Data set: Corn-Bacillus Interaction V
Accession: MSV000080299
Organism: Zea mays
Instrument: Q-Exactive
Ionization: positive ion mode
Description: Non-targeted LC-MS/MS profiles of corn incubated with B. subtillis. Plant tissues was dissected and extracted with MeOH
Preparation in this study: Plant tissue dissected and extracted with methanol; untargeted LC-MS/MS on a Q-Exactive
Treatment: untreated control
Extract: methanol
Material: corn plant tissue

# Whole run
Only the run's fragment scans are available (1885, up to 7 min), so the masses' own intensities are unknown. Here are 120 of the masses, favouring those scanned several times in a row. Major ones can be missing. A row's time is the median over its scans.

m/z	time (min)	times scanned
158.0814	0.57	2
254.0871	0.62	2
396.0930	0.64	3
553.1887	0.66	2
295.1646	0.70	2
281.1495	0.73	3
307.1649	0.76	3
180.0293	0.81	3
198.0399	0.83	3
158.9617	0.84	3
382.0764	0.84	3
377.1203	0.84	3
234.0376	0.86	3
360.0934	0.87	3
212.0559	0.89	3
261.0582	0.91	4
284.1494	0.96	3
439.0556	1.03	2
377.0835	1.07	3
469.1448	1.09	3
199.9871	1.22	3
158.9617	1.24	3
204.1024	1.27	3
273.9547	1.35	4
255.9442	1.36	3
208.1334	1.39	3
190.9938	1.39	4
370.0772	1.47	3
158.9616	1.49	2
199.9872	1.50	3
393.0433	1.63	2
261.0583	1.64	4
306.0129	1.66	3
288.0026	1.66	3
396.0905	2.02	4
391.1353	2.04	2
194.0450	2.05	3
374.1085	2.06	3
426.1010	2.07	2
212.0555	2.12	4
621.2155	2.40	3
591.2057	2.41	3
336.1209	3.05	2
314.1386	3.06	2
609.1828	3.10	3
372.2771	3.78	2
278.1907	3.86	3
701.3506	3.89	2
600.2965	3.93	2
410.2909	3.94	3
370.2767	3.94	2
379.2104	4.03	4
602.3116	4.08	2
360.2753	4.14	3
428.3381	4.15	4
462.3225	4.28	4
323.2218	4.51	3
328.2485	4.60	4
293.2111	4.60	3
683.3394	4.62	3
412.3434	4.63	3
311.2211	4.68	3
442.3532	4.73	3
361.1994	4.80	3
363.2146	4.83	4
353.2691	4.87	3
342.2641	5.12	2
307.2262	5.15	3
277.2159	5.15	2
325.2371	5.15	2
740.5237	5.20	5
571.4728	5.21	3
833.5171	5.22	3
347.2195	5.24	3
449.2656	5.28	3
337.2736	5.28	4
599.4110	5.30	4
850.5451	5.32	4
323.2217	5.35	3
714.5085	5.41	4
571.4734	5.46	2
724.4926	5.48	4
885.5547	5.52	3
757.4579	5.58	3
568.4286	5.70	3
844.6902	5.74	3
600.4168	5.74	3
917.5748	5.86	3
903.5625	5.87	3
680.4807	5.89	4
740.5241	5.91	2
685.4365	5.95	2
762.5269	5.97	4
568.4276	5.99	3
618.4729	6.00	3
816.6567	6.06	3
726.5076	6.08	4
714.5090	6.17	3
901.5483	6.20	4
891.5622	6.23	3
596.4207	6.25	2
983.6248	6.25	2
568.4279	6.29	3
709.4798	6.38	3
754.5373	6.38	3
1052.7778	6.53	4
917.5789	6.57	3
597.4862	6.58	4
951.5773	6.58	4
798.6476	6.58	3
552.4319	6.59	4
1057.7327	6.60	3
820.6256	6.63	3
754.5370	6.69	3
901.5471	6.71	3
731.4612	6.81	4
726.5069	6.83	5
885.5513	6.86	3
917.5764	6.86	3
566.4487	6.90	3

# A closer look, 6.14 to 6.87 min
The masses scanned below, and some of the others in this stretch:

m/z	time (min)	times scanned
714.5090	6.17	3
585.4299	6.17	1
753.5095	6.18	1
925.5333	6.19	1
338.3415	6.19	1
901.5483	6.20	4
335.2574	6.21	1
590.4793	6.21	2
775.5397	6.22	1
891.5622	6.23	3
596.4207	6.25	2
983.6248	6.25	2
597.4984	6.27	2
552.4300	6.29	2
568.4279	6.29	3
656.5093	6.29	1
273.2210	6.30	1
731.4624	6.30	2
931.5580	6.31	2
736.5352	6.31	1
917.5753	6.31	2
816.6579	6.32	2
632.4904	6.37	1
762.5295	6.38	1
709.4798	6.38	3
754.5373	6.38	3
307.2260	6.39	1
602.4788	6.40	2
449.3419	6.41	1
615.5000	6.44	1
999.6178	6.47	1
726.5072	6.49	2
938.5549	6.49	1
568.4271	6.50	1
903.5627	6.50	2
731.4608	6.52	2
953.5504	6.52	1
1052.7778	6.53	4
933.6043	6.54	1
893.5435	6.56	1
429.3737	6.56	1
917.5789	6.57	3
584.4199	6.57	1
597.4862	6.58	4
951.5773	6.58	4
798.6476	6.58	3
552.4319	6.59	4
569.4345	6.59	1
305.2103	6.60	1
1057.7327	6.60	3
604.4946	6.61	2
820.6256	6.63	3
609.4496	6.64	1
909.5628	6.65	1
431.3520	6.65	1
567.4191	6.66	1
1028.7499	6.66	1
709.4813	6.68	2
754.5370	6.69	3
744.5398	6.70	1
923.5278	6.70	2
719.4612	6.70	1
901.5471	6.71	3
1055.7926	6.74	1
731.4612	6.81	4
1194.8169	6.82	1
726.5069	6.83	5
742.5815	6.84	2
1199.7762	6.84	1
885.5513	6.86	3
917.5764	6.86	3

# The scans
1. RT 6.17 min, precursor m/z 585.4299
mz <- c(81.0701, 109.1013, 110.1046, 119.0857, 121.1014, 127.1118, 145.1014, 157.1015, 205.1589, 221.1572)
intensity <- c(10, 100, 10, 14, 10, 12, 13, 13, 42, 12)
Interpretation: C40H57O3+; most likely C40H56O3 as [M+H]+. No structure assigned. Class: Prenol lipids.
Possible structures for C40H56O3 [M+H]+ (probability): CC(=O)CCCC(C)(C)C(=O)C=CC(C)=CC=CC(C)=CC=CC=C(C)C=CC=C(C)C=CC12OC1(C)CCCC2(C)C 8% | CC(C#CC1=C(C)CC(O)CC1(C)C)=CCCC(C)=CC=CC=C(C)C=CC=C(C)C=CC12OC1(C)CC(O)CC2(C)C 7% | capsanthin, CC(C=CC=C(C)C=CC(=O)C1(C)CC(O)CC1(C)C)=CC=CC=C(C)C=CC=C(C)C=CC1=C(C)CC(O)CC1(C)C 5% | other 80%
Annotated peaks: m/z 81.0701 C6H9+ | m/z 109.1013 C8H13+ | m/z 119.0857 C9H11+ | m/z 121.1014 C9H13+ | m/z 127.1118 C8H15O+ | m/z 145.1014 C11H13+ | m/z 157.1015 C12H13+ | m/z 205.1589 C14H21O+

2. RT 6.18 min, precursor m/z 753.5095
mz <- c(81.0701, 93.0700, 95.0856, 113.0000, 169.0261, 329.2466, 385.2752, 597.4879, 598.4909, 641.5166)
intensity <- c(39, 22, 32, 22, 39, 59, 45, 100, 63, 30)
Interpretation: Small ions: 95.0856 C7H11+, 93.0700 C7H9+, 81.0701 C6H9+.

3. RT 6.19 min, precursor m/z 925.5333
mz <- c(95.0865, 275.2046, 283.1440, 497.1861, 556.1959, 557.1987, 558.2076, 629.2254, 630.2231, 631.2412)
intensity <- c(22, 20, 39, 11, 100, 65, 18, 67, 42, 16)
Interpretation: Small ions: 95.0865 C7H11+.

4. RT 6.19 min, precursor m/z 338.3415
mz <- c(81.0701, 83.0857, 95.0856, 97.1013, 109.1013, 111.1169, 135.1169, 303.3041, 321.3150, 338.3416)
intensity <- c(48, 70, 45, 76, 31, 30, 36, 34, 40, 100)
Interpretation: C22H44NO+; most likely C22H43NO as [M+H]+. No structure assigned.
Annotated peaks: m/z 81.0701 C6H9+ | m/z 83.0857 C6H11+ | m/z 95.0856 C7H11+ | m/z 97.1013 C7H13+ | m/z 109.1013 C8H13+ | m/z 111.1169 C8H15+ | m/z 135.1169 C10H15+ | m/z 303.3041 C22H39+ | m/z 321.3150 C22H41O+ | m/z 338.3416 C22H44NO+ precursor

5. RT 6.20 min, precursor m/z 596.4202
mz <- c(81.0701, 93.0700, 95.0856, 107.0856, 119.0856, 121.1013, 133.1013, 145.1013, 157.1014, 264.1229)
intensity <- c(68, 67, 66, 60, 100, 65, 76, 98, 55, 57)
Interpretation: Small ions: 157.1014 C12H13+, 145.1013 C11H13+, 133.1013 C10H13+, 121.1013 C9H13+, 119.0856 C9H11+, 107.0856 C8H11+, 95.0856 C7H11+, 93.0700 C7H9+, 81.0701 C6H9+.

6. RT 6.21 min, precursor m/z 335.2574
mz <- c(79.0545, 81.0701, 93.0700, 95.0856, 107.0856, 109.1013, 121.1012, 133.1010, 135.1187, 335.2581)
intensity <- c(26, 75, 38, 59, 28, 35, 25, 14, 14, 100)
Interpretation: The ion is C21H35O3+. Possibly formed in the source.
Annotated peaks: m/z 79.0545 C6H7+ | m/z 81.0701 C6H9+ | m/z 93.0700 C7H9+ | m/z 95.0856 C7H11+ | m/z 107.0856 C8H11+ | m/z 109.1013 C8H13+ | m/z 121.1012 C9H13+ | m/z 133.1010 C10H13+ | m/z 335.2581 C21H35O3+ precursor

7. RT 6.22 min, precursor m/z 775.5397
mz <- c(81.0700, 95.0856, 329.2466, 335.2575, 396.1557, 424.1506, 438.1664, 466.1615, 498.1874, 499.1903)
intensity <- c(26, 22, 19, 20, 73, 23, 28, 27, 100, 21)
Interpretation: Small ions: 95.0856 C7H11+, 81.0700 C6H9+.

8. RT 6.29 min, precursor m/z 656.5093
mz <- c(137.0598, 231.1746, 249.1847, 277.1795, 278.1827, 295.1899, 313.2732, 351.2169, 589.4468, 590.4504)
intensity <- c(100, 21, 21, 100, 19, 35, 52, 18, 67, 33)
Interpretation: C37H70NO8+; most likely C37H66O8 as [M+NH4]+. No structure assigned.
Annotated peaks: m/z 137.0598 C8H9O2+ | m/z 231.1746 C16H23O+ | m/z 249.1847 C16H25O2+ | m/z 277.1795 C17H25O3+ | m/z 295.1899 C17H27O4+ | m/z 313.2732 C19H37O3+ | m/z 351.2169 C20H31O5+ | m/z 589.4468 C36H61O6+

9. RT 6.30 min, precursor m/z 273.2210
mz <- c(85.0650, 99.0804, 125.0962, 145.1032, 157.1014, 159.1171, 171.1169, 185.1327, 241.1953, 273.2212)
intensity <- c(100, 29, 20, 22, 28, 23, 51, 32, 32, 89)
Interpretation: The ion is C19H29O+.
Annotated peaks: m/z 85.0650 C5H9O+ | m/z 99.0804 C6H11O+ | m/z 125.0962 C8H13O+ | m/z 157.1014 C12H13+ | m/z 159.1171 C12H15+ | m/z 171.1169 C13H15+ | m/z 185.1327 C14H17+ | m/z 241.1953 C18H25+ | m/z 273.2212 C19H29O+ precursor

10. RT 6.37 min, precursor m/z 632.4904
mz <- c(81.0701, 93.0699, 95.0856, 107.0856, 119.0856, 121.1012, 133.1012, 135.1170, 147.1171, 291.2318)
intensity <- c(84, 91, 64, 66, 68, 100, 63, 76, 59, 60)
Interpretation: Level 4: C38H65NO6 | [M+H]+.
Annotated peaks: m/z 81.0701 C6H9+ | m/z 93.0699 C7H9+ | m/z 95.0856 C7H11+ | m/z 107.0856 C8H11+ | m/z 119.0856 C9H11+ | m/z 121.1012 C9H13+ | m/z 133.1012 C10H13+ | m/z 135.1170 C10H15+ | m/z 147.1171 C11H15+ | m/z 291.2318 C19H31O2+

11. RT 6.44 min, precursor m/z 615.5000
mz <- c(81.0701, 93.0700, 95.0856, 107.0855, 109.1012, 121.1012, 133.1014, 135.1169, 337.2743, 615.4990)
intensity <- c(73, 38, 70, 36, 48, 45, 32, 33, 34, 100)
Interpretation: C39H67O5+; most likely C39H66O5 as [M+H]+. No structure assigned. Class: Glycerolipids.
Annotated peaks: m/z 81.0701 C6H9+ | m/z 93.0700 C7H9+ | m/z 95.0856 C7H11+ | m/z 107.0855 C8H11+ | m/z 109.1012 C8H13+ | m/z 121.1012 C9H13+ | m/z 133.1014 C10H13+ | m/z 135.1169 C10H15+ | m/z 337.2743 C21H37O3+ | m/z 615.4990 C39H67O5+ precursor

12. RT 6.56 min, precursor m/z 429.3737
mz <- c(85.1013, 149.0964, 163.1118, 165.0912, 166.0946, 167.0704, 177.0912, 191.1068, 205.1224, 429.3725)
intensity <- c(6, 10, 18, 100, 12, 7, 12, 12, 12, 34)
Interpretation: The ion is C29H49O2+. Class: Prenol lipids.
Annotated peaks: m/z 85.1013 C6H13+ | m/z 149.0964 C10H13O+ | m/z 163.1118 C11H15O+ | m/z 165.0912 C10H13O2+ | m/z 177.0912 C11H13O2+ | m/z 191.1068 C12H15O2+ | m/z 205.1224 C13H17O2+ | m/z 429.3725 C29H49O2+ precursor

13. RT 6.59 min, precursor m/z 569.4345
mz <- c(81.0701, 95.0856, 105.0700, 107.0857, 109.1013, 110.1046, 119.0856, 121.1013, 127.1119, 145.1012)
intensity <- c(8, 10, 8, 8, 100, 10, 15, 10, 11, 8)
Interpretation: C40H57O2+; most likely C40H56O2 as [M+H]+. No structure assigned. Class: Prenol lipids.
Annotated peaks: m/z 81.0701 C6H9+ | m/z 95.0856 C7H11+ | m/z 105.0700 C8H9+ | m/z 107.0857 C8H11+ | m/z 109.1013 C8H13+ | m/z 119.0856 C9H11+ | m/z 121.1013 C9H13+ | m/z 127.1119 C8H15O+ | m/z 145.1012 C11H13+

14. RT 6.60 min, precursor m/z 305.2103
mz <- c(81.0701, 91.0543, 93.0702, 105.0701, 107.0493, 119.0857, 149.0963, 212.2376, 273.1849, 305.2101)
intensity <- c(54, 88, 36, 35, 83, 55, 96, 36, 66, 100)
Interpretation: The ion is C19H29O3+.
Annotated peaks: m/z 81.0701 C6H9+ | m/z 91.0543 C7H7+ | m/z 93.0702 C7H9+ | m/z 105.0701 C8H9+ | m/z 107.0493 C7H7O+ | m/z 119.0857 C9H11+ | m/z 149.0963 C10H13O+ | m/z 273.1849 C18H25O2+ | m/z 305.2101 C19H29O3+ precursor

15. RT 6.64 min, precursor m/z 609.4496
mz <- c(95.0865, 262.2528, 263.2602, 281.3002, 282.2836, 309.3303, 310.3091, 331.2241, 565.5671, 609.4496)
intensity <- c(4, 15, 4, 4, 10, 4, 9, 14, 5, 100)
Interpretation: Ion formula probably C37H62NaO5+.

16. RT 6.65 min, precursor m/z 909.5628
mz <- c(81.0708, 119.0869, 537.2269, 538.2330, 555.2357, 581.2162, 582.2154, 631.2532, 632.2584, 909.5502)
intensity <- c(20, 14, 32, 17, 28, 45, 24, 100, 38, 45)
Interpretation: Small ions: 81.0708 C6H9+.

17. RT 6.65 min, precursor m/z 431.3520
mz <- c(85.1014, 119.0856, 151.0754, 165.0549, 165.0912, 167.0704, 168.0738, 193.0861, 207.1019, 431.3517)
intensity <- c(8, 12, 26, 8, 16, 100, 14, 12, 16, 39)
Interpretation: The ion is C28H47O3+.
Possible structures for C28H46O3 [M+H]+ (probability): CC(=CCC1=C(O)C(C)=C(C)C(=O)C1=O)CCCC(C)CCCC(C)CCCC(C)C 12% | CC1=C(C)C2=C(CCC(C)(CCCC(C)CCCC(C)CCCC(C)C)O2)C(=O)C1=O 3% | Cc1c(O)cc2c(c1C)OC(C)(CCCC(C)CCCC(C)CCCC(C)C)CC2=O 3% | other 82%
Annotated peaks: m/z 85.1014 C6H13+ | m/z 119.0856 C9H11+ | m/z 151.0754 C9H11O2+ | m/z 165.0549 C9H9O3+ | m/z 165.0912 C10H13O2+ | m/z 167.0704 C9H11O3+ | m/z 193.0861 C11H13O3+ | m/z 207.1019 C12H15O3+ | m/z 431.3517 C28H47O3+ precursor

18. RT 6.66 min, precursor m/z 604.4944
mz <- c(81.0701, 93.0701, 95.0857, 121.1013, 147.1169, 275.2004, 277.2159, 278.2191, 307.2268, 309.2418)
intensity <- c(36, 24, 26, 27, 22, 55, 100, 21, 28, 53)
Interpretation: Ion formula probably C37H66NO5+.
Annotated peaks: m/z 81.0701 C6H9+ | m/z 93.0701 C7H9+ | m/z 95.0857 C7H11+ | m/z 121.1013 C9H13+ | m/z 147.1169 C11H15+ | m/z 275.2004 C18H27O2+ | m/z 277.2159 C18H29O2+ | m/z 307.2268 C19H31O3+ | m/z 309.2418 C19H33O3+

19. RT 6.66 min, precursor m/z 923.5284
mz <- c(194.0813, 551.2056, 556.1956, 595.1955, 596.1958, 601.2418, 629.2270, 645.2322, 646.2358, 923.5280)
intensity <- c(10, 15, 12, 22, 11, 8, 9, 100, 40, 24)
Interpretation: C55H72N4NaO7+; most likely C55H72N4O7 as [M+Na]+. No structure assigned. Class: Tetrapyrroles and derivatives. This ion alone may not settle the call.
Annotated peaks: m/z 194.0813 C10H12NO3+ | m/z 595.1955 C34H28N4NaO5+ | m/z 596.1958 C35H29N2NaO6+• | m/z 923.5280 C55H72N4NaO7+ precursor

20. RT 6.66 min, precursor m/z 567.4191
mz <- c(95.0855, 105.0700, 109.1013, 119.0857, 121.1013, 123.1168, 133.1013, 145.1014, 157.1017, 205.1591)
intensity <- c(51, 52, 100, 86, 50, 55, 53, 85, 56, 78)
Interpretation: C40H55O2+; most likely C40H54O2 as [M+H]+. No structure assigned. Class: Prenol lipids.
Annotated peaks: m/z 95.0855 C7H11+ | m/z 105.0700 C8H9+ | m/z 109.1013 C8H13+ | m/z 119.0857 C9H11+ | m/z 121.1013 C9H13+ | m/z 123.1168 C9H15+ | m/z 133.1013 C10H13+ | m/z 145.1014 C11H13+ | m/z 157.1017 C12H13+ | m/z 205.1591 C14H21O+

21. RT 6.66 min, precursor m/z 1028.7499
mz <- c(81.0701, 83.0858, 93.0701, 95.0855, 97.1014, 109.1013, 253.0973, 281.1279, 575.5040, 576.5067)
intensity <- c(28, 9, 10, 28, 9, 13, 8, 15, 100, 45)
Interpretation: Small ions: 109.1013 C8H13+, 97.1014 C7H13+, 95.0855 C7H11+, 93.0701 C7H9+, 83.0858 C6H11+, 81.0701 C6H9+.

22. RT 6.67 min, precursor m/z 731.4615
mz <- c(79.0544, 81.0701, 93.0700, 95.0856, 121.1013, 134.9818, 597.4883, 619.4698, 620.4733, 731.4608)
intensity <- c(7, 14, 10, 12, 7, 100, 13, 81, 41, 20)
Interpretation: Small ions: 121.1013 C9H13+, 95.0856 C7H11+, 93.0700 C7H9+, 81.0701 C6H9+, 79.0544 C6H7+.

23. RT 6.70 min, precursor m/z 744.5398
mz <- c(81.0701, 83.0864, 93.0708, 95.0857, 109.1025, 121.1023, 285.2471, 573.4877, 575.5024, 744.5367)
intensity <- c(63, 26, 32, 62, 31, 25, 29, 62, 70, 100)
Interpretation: Ion formula probably C44H74NO8+.
Annotated peaks: m/z 81.0701 C6H9+ | m/z 83.0864 C6H11+ | m/z 93.0708 C7H9+ | m/z 95.0857 C7H11+ | m/z 121.1023 C9H13+ | m/z 285.2471 C20H31N+• | m/z 573.4877 C37H65O4+ | m/z 575.5024 C37H67O4+ | m/z 744.5367 C44H74NO8+ precursor

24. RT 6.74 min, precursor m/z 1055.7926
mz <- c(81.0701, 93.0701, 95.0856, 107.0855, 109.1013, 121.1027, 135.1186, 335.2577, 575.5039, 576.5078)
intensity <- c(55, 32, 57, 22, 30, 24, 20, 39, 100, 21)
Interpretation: Small ions: 109.1013 C8H13+, 107.0855 C8H11+, 95.0856 C7H11+, 93.0701 C7H9+, 81.0701 C6H9+.

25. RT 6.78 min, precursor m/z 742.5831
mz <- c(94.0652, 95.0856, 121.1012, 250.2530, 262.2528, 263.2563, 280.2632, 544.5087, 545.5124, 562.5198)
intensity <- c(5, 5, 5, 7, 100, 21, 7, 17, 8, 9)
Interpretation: [M+H]+ of HexCer 36:2;O3, C42H79NO9.
Annotated peaks: m/z 94.0652 C6H8N+ | m/z 95.0856 C7H11+ | m/z 121.1012 C9H13+ | m/z 250.2530 C17H32N+ | m/z 262.2528 C18H32N+ | m/z 280.2632 C18H34NO+ | m/z 544.5087 C36H66NO2+ | m/z 562.5198 C36H68NO3+

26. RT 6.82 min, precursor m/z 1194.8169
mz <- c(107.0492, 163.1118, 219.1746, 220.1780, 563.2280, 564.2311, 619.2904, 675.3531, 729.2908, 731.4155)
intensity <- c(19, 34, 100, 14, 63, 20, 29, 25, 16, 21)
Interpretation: [M+NH4]+ of C73H108O12, probably Antioxidant 1010, CC(C)(C)c1cc(CCC(=O)OCC(COC(=O)CCc2cc(C(C)(C)C)c(O)c(C(C)(C)C)c2)(COC(=O)CCc2cc(C(C)(C)C)c(O)c(C(C)(C)C)c2)COC(=O)CCc2cc(C(C)(C)C)c(O)c(C(C)(C)C)c2)cc(C(C)(C)C)c1O.
Possible structures for C73H108O12 [M+NH4]+ (probability): Antioxidant 1010, CC(C)(C)c1cc(CCC(=O)OCC(COC(=O)CCc2cc(C(C)(C)C)c(O)c(C(C)(C)C)c2)(COC(=O)CCc2cc(C(C)(C)C)c(O)c(C(C)(C)C)c2)COC(=O)CCc2cc(C(C)(C)C)c(O)c(C(C)(C)C)c2)cc(C(C)(C)C)c1O 84% | other 16%
Annotated peaks: m/z 107.0492 C7H7O+ hydroxybenzyl | m/z 163.1118 C11H15O+ | m/z 219.1746 C15H23O+ | m/z 675.3531 C40H51O9+ | m/z 729.2908 C41H45O12+ | m/z 731.4155 C44H59O9+

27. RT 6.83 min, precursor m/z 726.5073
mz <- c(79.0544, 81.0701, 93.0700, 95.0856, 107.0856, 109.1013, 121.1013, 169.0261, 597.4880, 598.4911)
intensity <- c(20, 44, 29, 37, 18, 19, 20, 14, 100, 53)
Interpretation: [M+NH4]+ of C40H69O8P; a weak lead is CCC=CCC=CCC=CCCCCCCCC(=O)OC(COC(=O)CCCCCCCC=CCC=CCCCCC)COP(=O)(O)OC or something close to it. Class: Glycerophospholipids.
Annotated peaks: m/z 79.0544 C6H7+ | m/z 81.0701 C6H9+ | m/z 93.0700 C7H9+ | m/z 95.0856 C7H11+ | m/z 107.0856 C8H11+ | m/z 109.1013 C8H13+ | m/z 121.1013 C9H13+ | m/z 169.0261 C4H10O5P+

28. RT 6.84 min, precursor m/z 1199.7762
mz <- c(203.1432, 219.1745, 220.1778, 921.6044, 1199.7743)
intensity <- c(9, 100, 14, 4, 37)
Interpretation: Comes out with scan 26, and the two masses fit one molecule, C73H108O12, as [M+NH4]+ there and [M+Na]+ here. Antioxidant 1010, CC(C)(C)c1cc(CCC(=O)OCC(COC(=O)CCc2cc(C(C)(C)C)c(O)c(C(C)(C)C)c2)(COC(=O)CCc2cc(C(C)(C)C)c(O)c(C(C)(C)C)c2)COC(=O)CCc2cc(C(C)(C)C)c(O)c(C(C)(C)C)c2)cc(C(C)(C)C)c1O; C73H108O12, [M+Na]+. No standard was run.
Possible structures for C73H108O12 [M+Na]+ (probability): Antioxidant 1010, CC(C)(C)c1cc(CCC(=O)OCC(COC(=O)CCc2cc(C(C)(C)C)c(O)c(C(C)(C)C)c2)(COC(=O)CCc2cc(C(C)(C)C)c(O)c(C(C)(C)C)c2)COC(=O)CCc2cc(C(C)(C)C)c(O)c(C(C)(C)C)c2)cc(C(C)(C)C)c1O 96% | other 4%
Annotated peaks: m/z 203.1432 C14H19O+ | m/z 219.1745 C15H23O+ | m/z 1199.7743 C73H108NaO12+ precursor

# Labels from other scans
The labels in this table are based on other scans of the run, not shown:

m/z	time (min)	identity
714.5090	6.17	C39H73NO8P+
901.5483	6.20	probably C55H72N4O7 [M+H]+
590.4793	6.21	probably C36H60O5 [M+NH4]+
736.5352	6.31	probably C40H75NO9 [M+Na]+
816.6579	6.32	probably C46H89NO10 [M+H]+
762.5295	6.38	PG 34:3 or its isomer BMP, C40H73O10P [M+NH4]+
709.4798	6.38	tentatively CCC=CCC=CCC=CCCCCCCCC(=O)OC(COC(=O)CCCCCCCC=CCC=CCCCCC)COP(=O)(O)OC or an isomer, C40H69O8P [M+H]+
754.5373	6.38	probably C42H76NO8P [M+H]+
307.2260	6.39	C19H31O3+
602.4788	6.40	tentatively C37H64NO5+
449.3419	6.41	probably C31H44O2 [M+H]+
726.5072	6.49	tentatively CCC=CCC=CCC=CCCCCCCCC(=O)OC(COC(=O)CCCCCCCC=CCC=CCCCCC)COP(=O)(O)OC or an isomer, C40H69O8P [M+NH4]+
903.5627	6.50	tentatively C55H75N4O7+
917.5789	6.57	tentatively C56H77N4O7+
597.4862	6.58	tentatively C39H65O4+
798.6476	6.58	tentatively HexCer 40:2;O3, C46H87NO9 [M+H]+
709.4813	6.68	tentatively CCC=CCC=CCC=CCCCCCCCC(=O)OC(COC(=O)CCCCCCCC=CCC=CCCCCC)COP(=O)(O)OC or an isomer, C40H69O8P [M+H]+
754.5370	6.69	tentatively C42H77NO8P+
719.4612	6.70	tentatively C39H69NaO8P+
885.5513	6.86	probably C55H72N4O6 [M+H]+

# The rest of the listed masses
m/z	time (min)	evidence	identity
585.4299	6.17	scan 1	probably C40H56O3 [M+H]+
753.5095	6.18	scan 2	unlabelled
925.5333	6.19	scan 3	unlabelled
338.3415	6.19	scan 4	probably C22H43NO [M+H]+
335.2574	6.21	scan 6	C21H35O3+
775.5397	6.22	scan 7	unlabelled
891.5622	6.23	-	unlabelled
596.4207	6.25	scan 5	unlabelled
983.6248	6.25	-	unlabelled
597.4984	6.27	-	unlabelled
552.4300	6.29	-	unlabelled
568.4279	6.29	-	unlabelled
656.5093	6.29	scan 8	probably C37H66O8 [M+NH4]+
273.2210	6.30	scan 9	C19H29O+
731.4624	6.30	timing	probably [M+Na]+ of the molecule that gives 709.4798 (C40H69O8P)
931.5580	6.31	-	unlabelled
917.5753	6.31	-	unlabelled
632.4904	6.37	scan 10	probably C38H65NO6 [M+H]+
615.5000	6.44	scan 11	probably C39H66O5 [M+H]+
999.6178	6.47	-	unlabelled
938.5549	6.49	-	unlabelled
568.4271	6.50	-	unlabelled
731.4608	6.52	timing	probably [M+Na]+ of the molecule that gives 726.5072 (C40H69O8P)
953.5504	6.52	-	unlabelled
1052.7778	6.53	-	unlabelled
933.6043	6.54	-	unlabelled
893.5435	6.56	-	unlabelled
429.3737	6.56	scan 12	C29H49O2+
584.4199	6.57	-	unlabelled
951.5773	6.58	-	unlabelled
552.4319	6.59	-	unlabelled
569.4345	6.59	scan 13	probably C40H56O2 [M+H]+
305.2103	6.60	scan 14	C19H29O3+
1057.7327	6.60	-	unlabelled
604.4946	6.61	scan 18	tentatively C37H66NO5+
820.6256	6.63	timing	probably [M+Na]+ of the molecule that gives 798.6476 (tentatively HexCer 40:2;O3)
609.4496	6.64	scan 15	tentatively C37H62NaO5+
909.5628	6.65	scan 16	unlabelled
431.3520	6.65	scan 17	C28H47O3+
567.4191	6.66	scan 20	probably C40H54O2 [M+H]+
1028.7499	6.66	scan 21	unlabelled
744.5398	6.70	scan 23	tentatively C44H74NO8+
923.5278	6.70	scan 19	probably C55H72N4O7 [M+Na]+
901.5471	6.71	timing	probably [M+H]+ of the molecule that gives 923.5278 (C55H72N4O7)
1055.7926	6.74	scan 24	unlabelled
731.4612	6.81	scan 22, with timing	probably [M+Na]+ of the molecule that gives 726.5069 (C40H69O8P)
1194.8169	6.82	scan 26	likely Antioxidant 1010, C73H108O12 [M+NH4]+, usually a lab contaminant
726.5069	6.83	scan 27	tentatively CCC=CCC=CCC=CCCCCCCCC(=O)OC(COC(=O)CCCCCCCC=CCC=CCCCCC)COP(=O)(O)OC or an isomer, C40H69O8P [M+NH4]+
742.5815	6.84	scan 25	HexCer 36:2;O3, C42H79NO9 [M+H]+
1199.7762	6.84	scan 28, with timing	probably [M+Na]+ of the molecule that gives 1194.8169 (likely Antioxidant 1010), usually a lab contaminant
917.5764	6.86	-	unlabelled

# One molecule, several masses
- At 6.38 min, 2 masses probably come from one molecule, tentatively CCC=CCC=CCC=CCCCCCCCC(=O)OC(COC(=O)CCCCCCCC=CCC=CCCCCC)COP(=O)(O)OC or an isomer (C40H69O8P): 709.4798 [M+H]+ and 731.4624 [M+Na]+.
- At 6.49 min, 2 masses probably come from one molecule, tentatively CCC=CCC=CCC=CCCCCCCCC(=O)OC(COC(=O)CCCCCCCC=CCC=CCCCCC)COP(=O)(O)OC or an isomer (C40H69O8P): 726.5072 [M+NH4]+ and 731.4608 [M+Na]+.
- At 6.58 min, 2 masses probably come from one molecule, tentatively HexCer 40:2;O3 (C46H87NO9): 798.6476 [M+H]+ and 820.6256 [M+Na]+.
- At 6.70 min, 2 masses probably come from one molecule, C55H72N4O7: 923.5278 [M+Na]+ and 901.5471 [M+H]+.
- At 6.82 min, 2 masses probably come from one molecule, likely Antioxidant 1010 (C73H108O12), usually a lab contaminant: 1194.8169 [M+NH4]+ and 1199.7762 [M+Na]+.
- At 6.83 min, 2 masses probably come from one molecule, tentatively CCC=CCC=CCC=CCCCCCCCC(=O)OC(COC(=O)CCCCCCCC=CCC=CCCCCC)COP(=O)(O)OC or an isomer (C40H69O8P): 726.5069 [M+NH4]+ and 731.4612 [M+Na]+.